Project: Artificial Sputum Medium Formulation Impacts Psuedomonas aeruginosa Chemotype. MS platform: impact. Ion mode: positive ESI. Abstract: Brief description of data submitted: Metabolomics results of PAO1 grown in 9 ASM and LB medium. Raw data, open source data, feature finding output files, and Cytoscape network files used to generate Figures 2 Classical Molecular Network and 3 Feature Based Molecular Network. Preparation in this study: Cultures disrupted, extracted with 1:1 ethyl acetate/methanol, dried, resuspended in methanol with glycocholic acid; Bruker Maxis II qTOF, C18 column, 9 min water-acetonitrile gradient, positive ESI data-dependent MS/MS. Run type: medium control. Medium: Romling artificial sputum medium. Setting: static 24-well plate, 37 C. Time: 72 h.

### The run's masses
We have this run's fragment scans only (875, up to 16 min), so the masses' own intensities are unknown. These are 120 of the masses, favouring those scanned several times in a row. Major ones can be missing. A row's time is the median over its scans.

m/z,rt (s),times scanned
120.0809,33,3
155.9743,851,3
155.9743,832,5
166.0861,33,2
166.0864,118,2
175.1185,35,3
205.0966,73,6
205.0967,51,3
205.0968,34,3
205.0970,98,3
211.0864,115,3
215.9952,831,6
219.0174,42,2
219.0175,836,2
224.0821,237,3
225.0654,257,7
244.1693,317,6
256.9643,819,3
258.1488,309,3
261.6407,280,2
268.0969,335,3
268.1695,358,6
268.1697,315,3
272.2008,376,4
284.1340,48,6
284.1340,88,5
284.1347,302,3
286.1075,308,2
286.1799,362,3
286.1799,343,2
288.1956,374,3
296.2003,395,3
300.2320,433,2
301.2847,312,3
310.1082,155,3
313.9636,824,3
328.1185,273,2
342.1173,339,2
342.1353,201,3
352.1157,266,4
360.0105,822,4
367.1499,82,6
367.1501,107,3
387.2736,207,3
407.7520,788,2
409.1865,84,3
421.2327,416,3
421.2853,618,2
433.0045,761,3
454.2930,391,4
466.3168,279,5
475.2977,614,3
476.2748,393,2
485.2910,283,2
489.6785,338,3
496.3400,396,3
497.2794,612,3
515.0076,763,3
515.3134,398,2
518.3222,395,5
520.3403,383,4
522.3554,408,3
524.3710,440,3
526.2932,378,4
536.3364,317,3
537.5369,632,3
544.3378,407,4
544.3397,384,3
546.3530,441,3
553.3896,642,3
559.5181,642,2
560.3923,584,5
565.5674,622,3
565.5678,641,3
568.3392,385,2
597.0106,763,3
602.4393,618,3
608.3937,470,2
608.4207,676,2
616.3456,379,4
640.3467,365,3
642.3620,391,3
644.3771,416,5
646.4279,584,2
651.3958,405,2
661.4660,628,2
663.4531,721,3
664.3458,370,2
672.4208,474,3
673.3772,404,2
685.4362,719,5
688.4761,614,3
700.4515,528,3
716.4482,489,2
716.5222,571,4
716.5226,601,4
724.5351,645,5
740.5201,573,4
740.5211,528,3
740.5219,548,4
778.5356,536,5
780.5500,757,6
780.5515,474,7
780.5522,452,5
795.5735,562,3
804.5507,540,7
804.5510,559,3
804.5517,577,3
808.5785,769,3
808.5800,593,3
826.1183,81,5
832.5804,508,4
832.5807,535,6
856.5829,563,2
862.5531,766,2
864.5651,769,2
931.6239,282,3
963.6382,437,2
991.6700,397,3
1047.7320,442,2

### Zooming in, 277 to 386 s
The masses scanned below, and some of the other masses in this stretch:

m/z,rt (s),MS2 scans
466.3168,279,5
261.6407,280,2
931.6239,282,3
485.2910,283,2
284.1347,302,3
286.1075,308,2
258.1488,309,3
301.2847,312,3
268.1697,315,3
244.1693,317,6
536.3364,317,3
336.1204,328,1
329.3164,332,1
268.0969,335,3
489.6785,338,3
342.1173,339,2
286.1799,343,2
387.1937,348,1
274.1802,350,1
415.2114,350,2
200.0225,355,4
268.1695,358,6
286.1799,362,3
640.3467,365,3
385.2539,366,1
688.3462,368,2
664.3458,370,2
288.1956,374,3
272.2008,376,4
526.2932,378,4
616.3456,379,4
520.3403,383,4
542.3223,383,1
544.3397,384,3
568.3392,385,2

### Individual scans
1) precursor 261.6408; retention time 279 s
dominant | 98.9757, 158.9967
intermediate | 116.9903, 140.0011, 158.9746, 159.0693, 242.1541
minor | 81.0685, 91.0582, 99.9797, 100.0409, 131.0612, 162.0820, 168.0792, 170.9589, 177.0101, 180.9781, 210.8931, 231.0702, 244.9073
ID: Reads as inorganic or metal-containing ion. A better scan would help confirm this.

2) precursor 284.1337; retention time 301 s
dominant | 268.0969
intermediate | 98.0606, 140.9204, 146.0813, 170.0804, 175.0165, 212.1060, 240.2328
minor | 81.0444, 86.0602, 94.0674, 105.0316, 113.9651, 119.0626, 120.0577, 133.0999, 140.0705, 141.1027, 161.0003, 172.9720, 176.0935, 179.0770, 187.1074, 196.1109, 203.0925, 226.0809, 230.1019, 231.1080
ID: By mass alone: 146.0813 C6H12NO3+, 98.0606 C5H8NO+, 86.0602 C4H8NO+, 81.0444 C4H5N2+. Formula: undetermined. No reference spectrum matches.

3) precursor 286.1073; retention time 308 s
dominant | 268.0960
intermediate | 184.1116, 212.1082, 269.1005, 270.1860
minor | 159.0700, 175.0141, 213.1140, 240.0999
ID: Likely formula C16H15NO4 ([M+H]+, ion C16H16NO4+). A better scan would help confirm this.
Peak formulas, by exact mass:
- 268.0960: C16H14NO3+
- 212.1082: C14H14NO+
- 184.1116: C13H14N+
Chance of each structure for C16H15NO4 [M+H]+:
- Coumarin 343, O=C(O)c1cc2cc3c4c(c2oc1=O)CCCN4CCC3, p=0.37
- other, p=0.63

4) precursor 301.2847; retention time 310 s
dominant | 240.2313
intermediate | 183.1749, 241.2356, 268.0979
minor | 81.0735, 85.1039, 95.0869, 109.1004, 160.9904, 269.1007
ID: The ion is C17H37N2O2+. A better scan would help confirm this.

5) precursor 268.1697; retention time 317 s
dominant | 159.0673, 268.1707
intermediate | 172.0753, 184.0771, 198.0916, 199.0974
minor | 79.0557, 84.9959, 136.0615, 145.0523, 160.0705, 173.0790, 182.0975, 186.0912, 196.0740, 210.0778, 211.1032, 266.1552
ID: Likely formula C18H21NO ([M+H]+, ion C18H22NO+). Class: Quinolines and derivatives. A better scan would help confirm this.
Peak formulas, by exact mass:
- 268.1707: precursor
- 198.0916: C13H12NO+
- 186.0912: C12H12NO+
- 172.0753: C11H10NO+
- 159.0673: C10H9NO+•
Chance of each structure for C18H21NO [M+H]+:
- CCCCCC=CC=Cc1cc(=O)c2ccccc2[nH]1 (in silico), p=0.10
- CCCCC=C1CC1c1[nH]c2ccccc2c(=O)c1C, p=0.04
- other, p=0.86

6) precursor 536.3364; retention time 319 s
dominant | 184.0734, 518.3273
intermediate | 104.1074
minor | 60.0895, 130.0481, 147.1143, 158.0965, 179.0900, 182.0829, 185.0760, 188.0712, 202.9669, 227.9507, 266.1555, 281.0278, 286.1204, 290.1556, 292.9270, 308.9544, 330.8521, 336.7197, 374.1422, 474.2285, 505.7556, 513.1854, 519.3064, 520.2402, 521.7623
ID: Likely formula C26H50NO8P ([M+H]+, ion C26H51NO8P+). Class: Glycerophospholipids.
Peak formulas, by exact mass:
- 518.3273: C26H49NO7P+
- 188.0712: C11H10NO2+
- 184.0734: C5H15NO4P+
- 104.1074: C5H14NO+

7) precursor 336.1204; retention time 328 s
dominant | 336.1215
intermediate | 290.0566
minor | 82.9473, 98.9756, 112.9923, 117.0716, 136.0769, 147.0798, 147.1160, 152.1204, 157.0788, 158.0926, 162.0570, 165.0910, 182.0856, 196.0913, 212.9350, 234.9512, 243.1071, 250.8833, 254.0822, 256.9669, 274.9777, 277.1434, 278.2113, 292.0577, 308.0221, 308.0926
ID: Best ion formula, uncertain: C18H19NNaO4+. A better scan would help confirm this.

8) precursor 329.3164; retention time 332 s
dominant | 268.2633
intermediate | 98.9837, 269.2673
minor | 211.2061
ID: Tentatively N,N-dimethyl-3-(tetradecanoylamino)propan-1-amine oxide, CCCCCCCCCCCCCC(=O)NCCC[N+](C)(C)[O-] or a related isomer (C19H40N2O2, [M+H]+). A better scan would help confirm this.
Peak formulas, by exact mass:
- 268.2633: C17H34NO+

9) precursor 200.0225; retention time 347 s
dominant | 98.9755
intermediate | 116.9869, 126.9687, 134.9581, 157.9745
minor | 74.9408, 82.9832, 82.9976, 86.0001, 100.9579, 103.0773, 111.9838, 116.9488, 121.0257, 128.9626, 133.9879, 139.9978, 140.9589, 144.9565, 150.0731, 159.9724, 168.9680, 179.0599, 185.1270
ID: Reads as inorganic or metal-containing ion.

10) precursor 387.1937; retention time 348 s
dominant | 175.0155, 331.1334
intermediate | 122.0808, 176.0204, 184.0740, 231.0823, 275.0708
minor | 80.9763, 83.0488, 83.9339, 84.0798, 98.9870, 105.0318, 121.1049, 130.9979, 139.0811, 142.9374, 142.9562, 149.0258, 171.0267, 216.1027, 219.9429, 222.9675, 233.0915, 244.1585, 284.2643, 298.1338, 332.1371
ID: Best ion formula, uncertain: C21H27N2O5+. A better scan would help confirm this.

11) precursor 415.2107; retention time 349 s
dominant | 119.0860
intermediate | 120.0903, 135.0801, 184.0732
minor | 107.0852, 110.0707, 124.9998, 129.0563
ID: Likely formula C24H30O6 ([M+H]+, ion C24H31O6+).
Peak formulas, by exact mass:
- 135.0801: C9H11O+
- 119.0860: C9H11+
- 107.0852: C8H11+
Chance of each structure for C24H30O6 [M+H]+:
- Austinoneol, C=C1C2(C)CC3=C(C)C4(C=CC(=O)OC4(C)C)CCC3(C)C1(C(=O)OC)C(=O)C2O, p=0.15
- CCc1ccc(C2OC3COC(c4ccc(CC)cc4)OC3C(C(O)CO)O2)cc1, p=0.04
- Dimethyldibenzylidene sorbitol, Cc1ccc(C2OC3COC(c4ccc(C)c(C)c4)OC3C(C(O)CO)O2)cc1C, p=0.03
- other, p=0.78

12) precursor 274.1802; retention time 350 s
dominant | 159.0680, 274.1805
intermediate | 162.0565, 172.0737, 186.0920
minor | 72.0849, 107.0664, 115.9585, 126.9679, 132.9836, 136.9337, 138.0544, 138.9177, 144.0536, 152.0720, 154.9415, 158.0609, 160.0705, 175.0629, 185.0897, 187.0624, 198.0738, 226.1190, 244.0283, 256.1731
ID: Likely formula C17H23NO2 ([M+H]+, ion C17H24NO2+). Class: Quinolines and derivatives. A better scan would help confirm this.
Peak formulas, by exact mass:
- 274.1805: precursor
- 186.0920: C12H12NO+
- 175.0629: C10H9NO2+•
- 159.0680: C10H9NO+•
- 158.0609: C10H8NO+
- 138.0544: C7H8NO2+
Chance of each structure for C17H23NO2 [M+H]+:
- 2-n-octyl-4-hydroxyquinoline N-oxide, CCCCCCCCc1cc(O)c2ccccc2[n+]1[O-], p=0.39
- 2-(8-hydroxyoctyl)-1H-quinolin-4-one, O=c1cc(CCCCCCCCO)[nH]c2ccccc12, p=0.04
- 2-heptyl-1-methoxy-4(1H)-quinolinone, CCCCCCCc1cc(=O)c2ccccc2n1OC, p=0.03
- other, p=0.54

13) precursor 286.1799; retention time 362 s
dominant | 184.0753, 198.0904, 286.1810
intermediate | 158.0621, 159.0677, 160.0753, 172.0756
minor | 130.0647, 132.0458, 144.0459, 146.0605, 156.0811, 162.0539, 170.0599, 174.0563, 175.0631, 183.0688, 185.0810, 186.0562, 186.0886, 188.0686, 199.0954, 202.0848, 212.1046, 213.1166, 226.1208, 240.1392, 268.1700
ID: [M+H]+ of C18H23NO2; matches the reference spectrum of C(C)CCCC=CCc1c(C)c(O)c2ccccc2[n+]1[O-].
Peak formulas, by exact mass:
- 286.1810: precursor
- 268.1700: C18H22NO+
- 240.1392: C16H18NO+
- 186.0562: C11H8NO2+
- 184.0753: C12H10NO+
- 183.0688: C12H9NO+•
- 175.0631: C10H9NO2+•
- 174.0563: C10H8NO2+ (piece *c1c(C)c(O)c2ccccc2[n+]1[O-])
- 172.0756: C11H10NO+
- 160.0753: C10H10NO+
- 159.0677: C10H9NO+•
- 156.0811: C11H10N+
- 146.0605: C9H8NO+
- 130.0647: C9H8N+

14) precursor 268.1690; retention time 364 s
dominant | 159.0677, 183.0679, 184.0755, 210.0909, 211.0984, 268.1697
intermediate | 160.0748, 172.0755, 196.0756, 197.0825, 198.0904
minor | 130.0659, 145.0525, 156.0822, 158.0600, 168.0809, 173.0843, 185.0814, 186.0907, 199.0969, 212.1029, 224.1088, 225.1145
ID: Elutes with scan 13, and the two masses fit one molecule, C18H23NO2, as [M+H]+ there and [M+H-H2O]+ here. Going by this scan only: Candidate ion formulas, none certain: C18H22NO+ 0.91. If right, neutral C18H21NO, [M+H]+. If C18H22NO+: assigned ions: 210.0909 C14H12NO+, 196.0756 C13H10NO+, 184.0755 C12H10NO+, 172.0755 C11H10NO+, 158.0600 C10H8NO+. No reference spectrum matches.

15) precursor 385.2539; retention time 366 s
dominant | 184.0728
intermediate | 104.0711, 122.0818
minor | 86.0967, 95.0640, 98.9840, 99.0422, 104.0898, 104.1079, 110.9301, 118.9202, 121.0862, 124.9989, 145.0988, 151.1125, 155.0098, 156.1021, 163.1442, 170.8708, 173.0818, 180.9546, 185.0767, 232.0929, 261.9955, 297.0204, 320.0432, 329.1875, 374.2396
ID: By mass alone: 163.1442 C7H19N2O2+, 122.0818 C4H12NO3+, 121.0862 C5H13O3+, 104.1079 C5H14NO+, 104.0711 C4H10NO2+, 86.0967 C5H12N+. Formula: undetermined. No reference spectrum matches.

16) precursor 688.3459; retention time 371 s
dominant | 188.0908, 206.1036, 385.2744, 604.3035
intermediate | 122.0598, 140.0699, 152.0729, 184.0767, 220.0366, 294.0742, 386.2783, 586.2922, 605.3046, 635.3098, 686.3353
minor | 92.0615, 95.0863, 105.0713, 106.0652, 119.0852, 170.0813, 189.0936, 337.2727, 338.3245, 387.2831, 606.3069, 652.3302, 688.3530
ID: Tentatively CCC=CCC=CCC=CCC=CCC=CCC=CCCC(=O)OC(CO)COP(=O)(O)OCCNCC1(O)OCC(O)C(O)C1O or a related isomer (C33H54NO12P, [M+H]+).
Peak formulas, by exact mass:
- 688.3530: precursor
- 635.3098: C29H50NO12P+•
- 604.3035: C32H47NO8P+
- 586.2922: C32H45NO7P+
- 385.2744: C25H37O3+
- 337.2727: C21H37O3+
- 294.0742: C10H17NO7P+
- 220.0366: C7H11NO5P+
- 206.1036: C8H16NO5+
- 184.0767: C12H10NO+
- 170.0813: C8H12NO3+
- 122.0598: C7H8NO+
- 119.0852: C9H11+
- 106.0652: C7H8N+
- 95.0863: C7H11+
Chance of each structure for C33H54NO12P [M+H]+:
- CCC=CCC=CCC=CCC=CCC=CCC=CCCC(=O)OC(CO)COP(=O)(O)OCCNCC1(O)OCC(O)C(O)C1O, p=0.37
- CCC=CCC=CCC=CCC=CCC=CCC=CCCC(=O)OCC(O)COP(=O)(O)OCCNCC1(O)OCC(O)C(O)C1O, p=0.33
- other, p=0.30

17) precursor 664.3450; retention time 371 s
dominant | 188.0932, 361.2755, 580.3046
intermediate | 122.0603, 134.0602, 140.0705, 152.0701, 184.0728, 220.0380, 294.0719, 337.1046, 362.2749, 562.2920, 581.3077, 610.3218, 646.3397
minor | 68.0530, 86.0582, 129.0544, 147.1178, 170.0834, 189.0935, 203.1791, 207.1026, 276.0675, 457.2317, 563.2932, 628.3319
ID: Likely formula C31H54NO12P ([M+H]+, ion C31H55NO12P+).
Peak formulas, by exact mass:
- 646.3397: C31H53NO11P+
- 581.3077: C27H50O11P+
- 580.3046: C30H47NO8P+
- 562.2920: C30H45NO7P+
- 361.2755: C23H37O3+
- 337.1046: C13H22O8P+
- 276.0675: C17H10NO3+
- 220.0380: C7H11NO5P+
- 207.1026: C12H15O3+
- 203.1791: C15H23+
- 184.0728: C5H15NO4P+
- 152.0701: C8H10NO2+
- 147.1178: C11H15+
- 140.0705: C7H10NO2+
- 134.0602: C8H8NO+
- 129.0544: C6H9O3+
- 122.0603: C7H8NO+
Chance of each structure for C31H54NO12P [M+H]+:
- CCCCCC=CCC=CCC=CCC=CCCCC(=O)OC(CO)COP(=O)(O)OCCNCC1(O)OCC(O)C(O)C1O (in silico), p=0.13
- CCCCCC=CCC=CCC=CCC=CCCCC(=O)OCC(O)COP(=O)(O)OCCNCC1(O)OCC(O)C(O)C1O (in silico), p=0.06
- other, p=0.81

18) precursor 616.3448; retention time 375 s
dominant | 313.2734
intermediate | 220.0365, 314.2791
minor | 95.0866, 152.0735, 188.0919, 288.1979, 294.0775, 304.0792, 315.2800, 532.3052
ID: Likely formula C27H54NO12P ([M+H]+, ion C27H55NO12P+). Class: Glycerophospholipids.
Peak formulas, by exact mass:
- 313.2734: C19H37O3+
- 220.0365: C7H11NO5P+
- 188.0919: C8H14NO4+
Chance of each structure for C27H54NO12P [M+H]+:
- CCCCCCCCCCCCCCCC(=O)OCC(O)COP(=O)(O)OCCNCC1(O)OCC(O)C(O)C1O, p=0.23
- CCCCCCCCCCCCCCCC(=O)OC(CO)COP(=O)(O)OCCNCC1(O)OCC(O)C(O)C1O, p=0.10
- other, p=0.67

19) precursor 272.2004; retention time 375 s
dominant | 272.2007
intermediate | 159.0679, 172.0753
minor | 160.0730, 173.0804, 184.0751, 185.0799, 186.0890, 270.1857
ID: Tentatively 2-Nonylquinolin-4(1h)-One, CCCCCCCCCc1cc(=O)c2ccccc2[nH]1 (C18H25NO, [M+H]+). Class: Quinolines and derivatives.
Peak formulas, by exact mass:
- 272.2007: precursor
- 172.0753: C11H10NO+
- 159.0679: C10H9NO+•
Chance of each structure for C18H25NO [M+H]+:
- 2-Nonylquinolin-4(1h)-One, CCCCCCCCCc1cc(=O)c2ccccc2[nH]1, p=0.65
- 3-methyl-2-octyl-1H-quinolin-4-one, CCCCCCCCc1[nH]c2ccccc2c(=O)c1C, p=0.04
- other, p=0.31

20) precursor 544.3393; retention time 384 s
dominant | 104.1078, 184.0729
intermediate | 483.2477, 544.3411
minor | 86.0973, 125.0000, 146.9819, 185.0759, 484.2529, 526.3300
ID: Probably LPC 20:4, C28H50NO7P, as [M+H]+.
Peak formulas, by exact mass:
- 544.3411: precursor
- 184.0729: C5H15NO4P+
- 125.0000: C2H6O4P+
- 104.1078: C5H14NO+
- 86.0973: C5H12N+

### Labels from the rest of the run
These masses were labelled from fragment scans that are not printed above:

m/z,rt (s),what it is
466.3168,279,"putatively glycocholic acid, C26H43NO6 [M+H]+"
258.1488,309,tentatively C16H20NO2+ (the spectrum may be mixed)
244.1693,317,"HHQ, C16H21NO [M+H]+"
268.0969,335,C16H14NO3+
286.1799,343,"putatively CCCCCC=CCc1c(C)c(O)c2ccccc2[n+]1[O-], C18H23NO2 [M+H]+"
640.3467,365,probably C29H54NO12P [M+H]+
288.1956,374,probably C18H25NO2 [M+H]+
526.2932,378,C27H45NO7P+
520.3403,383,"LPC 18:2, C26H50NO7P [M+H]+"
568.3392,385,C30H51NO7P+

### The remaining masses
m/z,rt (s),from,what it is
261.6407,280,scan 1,probably an inorganic or metal-containing ion
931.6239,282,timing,probably [2M+H]+ of the molecule that gives 466.3168 (putatively glycocholic acid)
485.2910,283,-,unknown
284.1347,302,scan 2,unknown
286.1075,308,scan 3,probably C16H15NO4 [M+H]+
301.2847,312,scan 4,probably C17H37N2O2+
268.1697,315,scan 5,probably C18H21NO [M+H]+
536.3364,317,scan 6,probably C26H50NO8P [M+H]+
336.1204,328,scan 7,tentatively C18H19NNaO4+
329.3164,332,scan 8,"tentatively N,N-dimethyl-3-(tetradecanoylamino)propan-1-amine oxide or an isomer, C19H40N2O2 [M+H]+, usually a lab contaminant"
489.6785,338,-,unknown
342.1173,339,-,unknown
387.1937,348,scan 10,tentatively C21H27N2O5+
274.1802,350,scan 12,probably C17H23NO2 [M+H]+
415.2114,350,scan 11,probably C24H30O6 [M+H]+
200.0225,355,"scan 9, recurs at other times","probably an inorganic or metal-containing ion (perhaps background, or a peak's tail)"
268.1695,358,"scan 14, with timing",probably [M+H-H2O]+ of the molecule that gives 286.1799 (putatively CCCCCC=CCc1c(C)c(O)c2ccccc2[n+]1[O-])
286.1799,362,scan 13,"putatively CCCCCC=CCc1c(C)c(O)c2ccccc2[n+]1[O-], C18H23NO2 [M+H]+"
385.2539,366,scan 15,unknown
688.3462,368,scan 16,"tentatively CCC=CCC=CCC=CCC=CCC=CCC=CCCC(=O)OC(CO)COP(=O)(O)OCCNCC1(O)OCC(O)C(O)C1O or an isomer, C33H54NO12P [M+H]+"
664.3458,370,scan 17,probably C31H54NO12P [M+H]+
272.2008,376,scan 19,"tentatively 2-Nonylquinolin-4(1h)-One, C18H25NO [M+H]+"
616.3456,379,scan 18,probably C27H54NO12P [M+H]+
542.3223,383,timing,probably [M+Na]+ of the molecule that gives 520.3403 (LPC 18:2)
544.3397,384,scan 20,"likely LPC 20:4, C28H50NO7P [M+H]+"

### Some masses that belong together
- At 279 s, 2 masses probably come from one molecule, putatively glycocholic acid (C26H43NO6): 466.3168 [M+H]+ and 931.6239 [2M+H]+.
- At 362 s, 2 masses probably come from one molecule, putatively CCCCCC=CCc1c(C)c(O)c2ccccc2[n+]1[O-] (C18H23NO2): 286.1799 [M+H]+ and 268.1695 [M+H-H2O]+.
- At 383 s, 2 masses probably come from one molecule, LPC 18:2 (C26H50NO7P): 520.3403 [M+H]+ and 542.3223 [M+Na]+.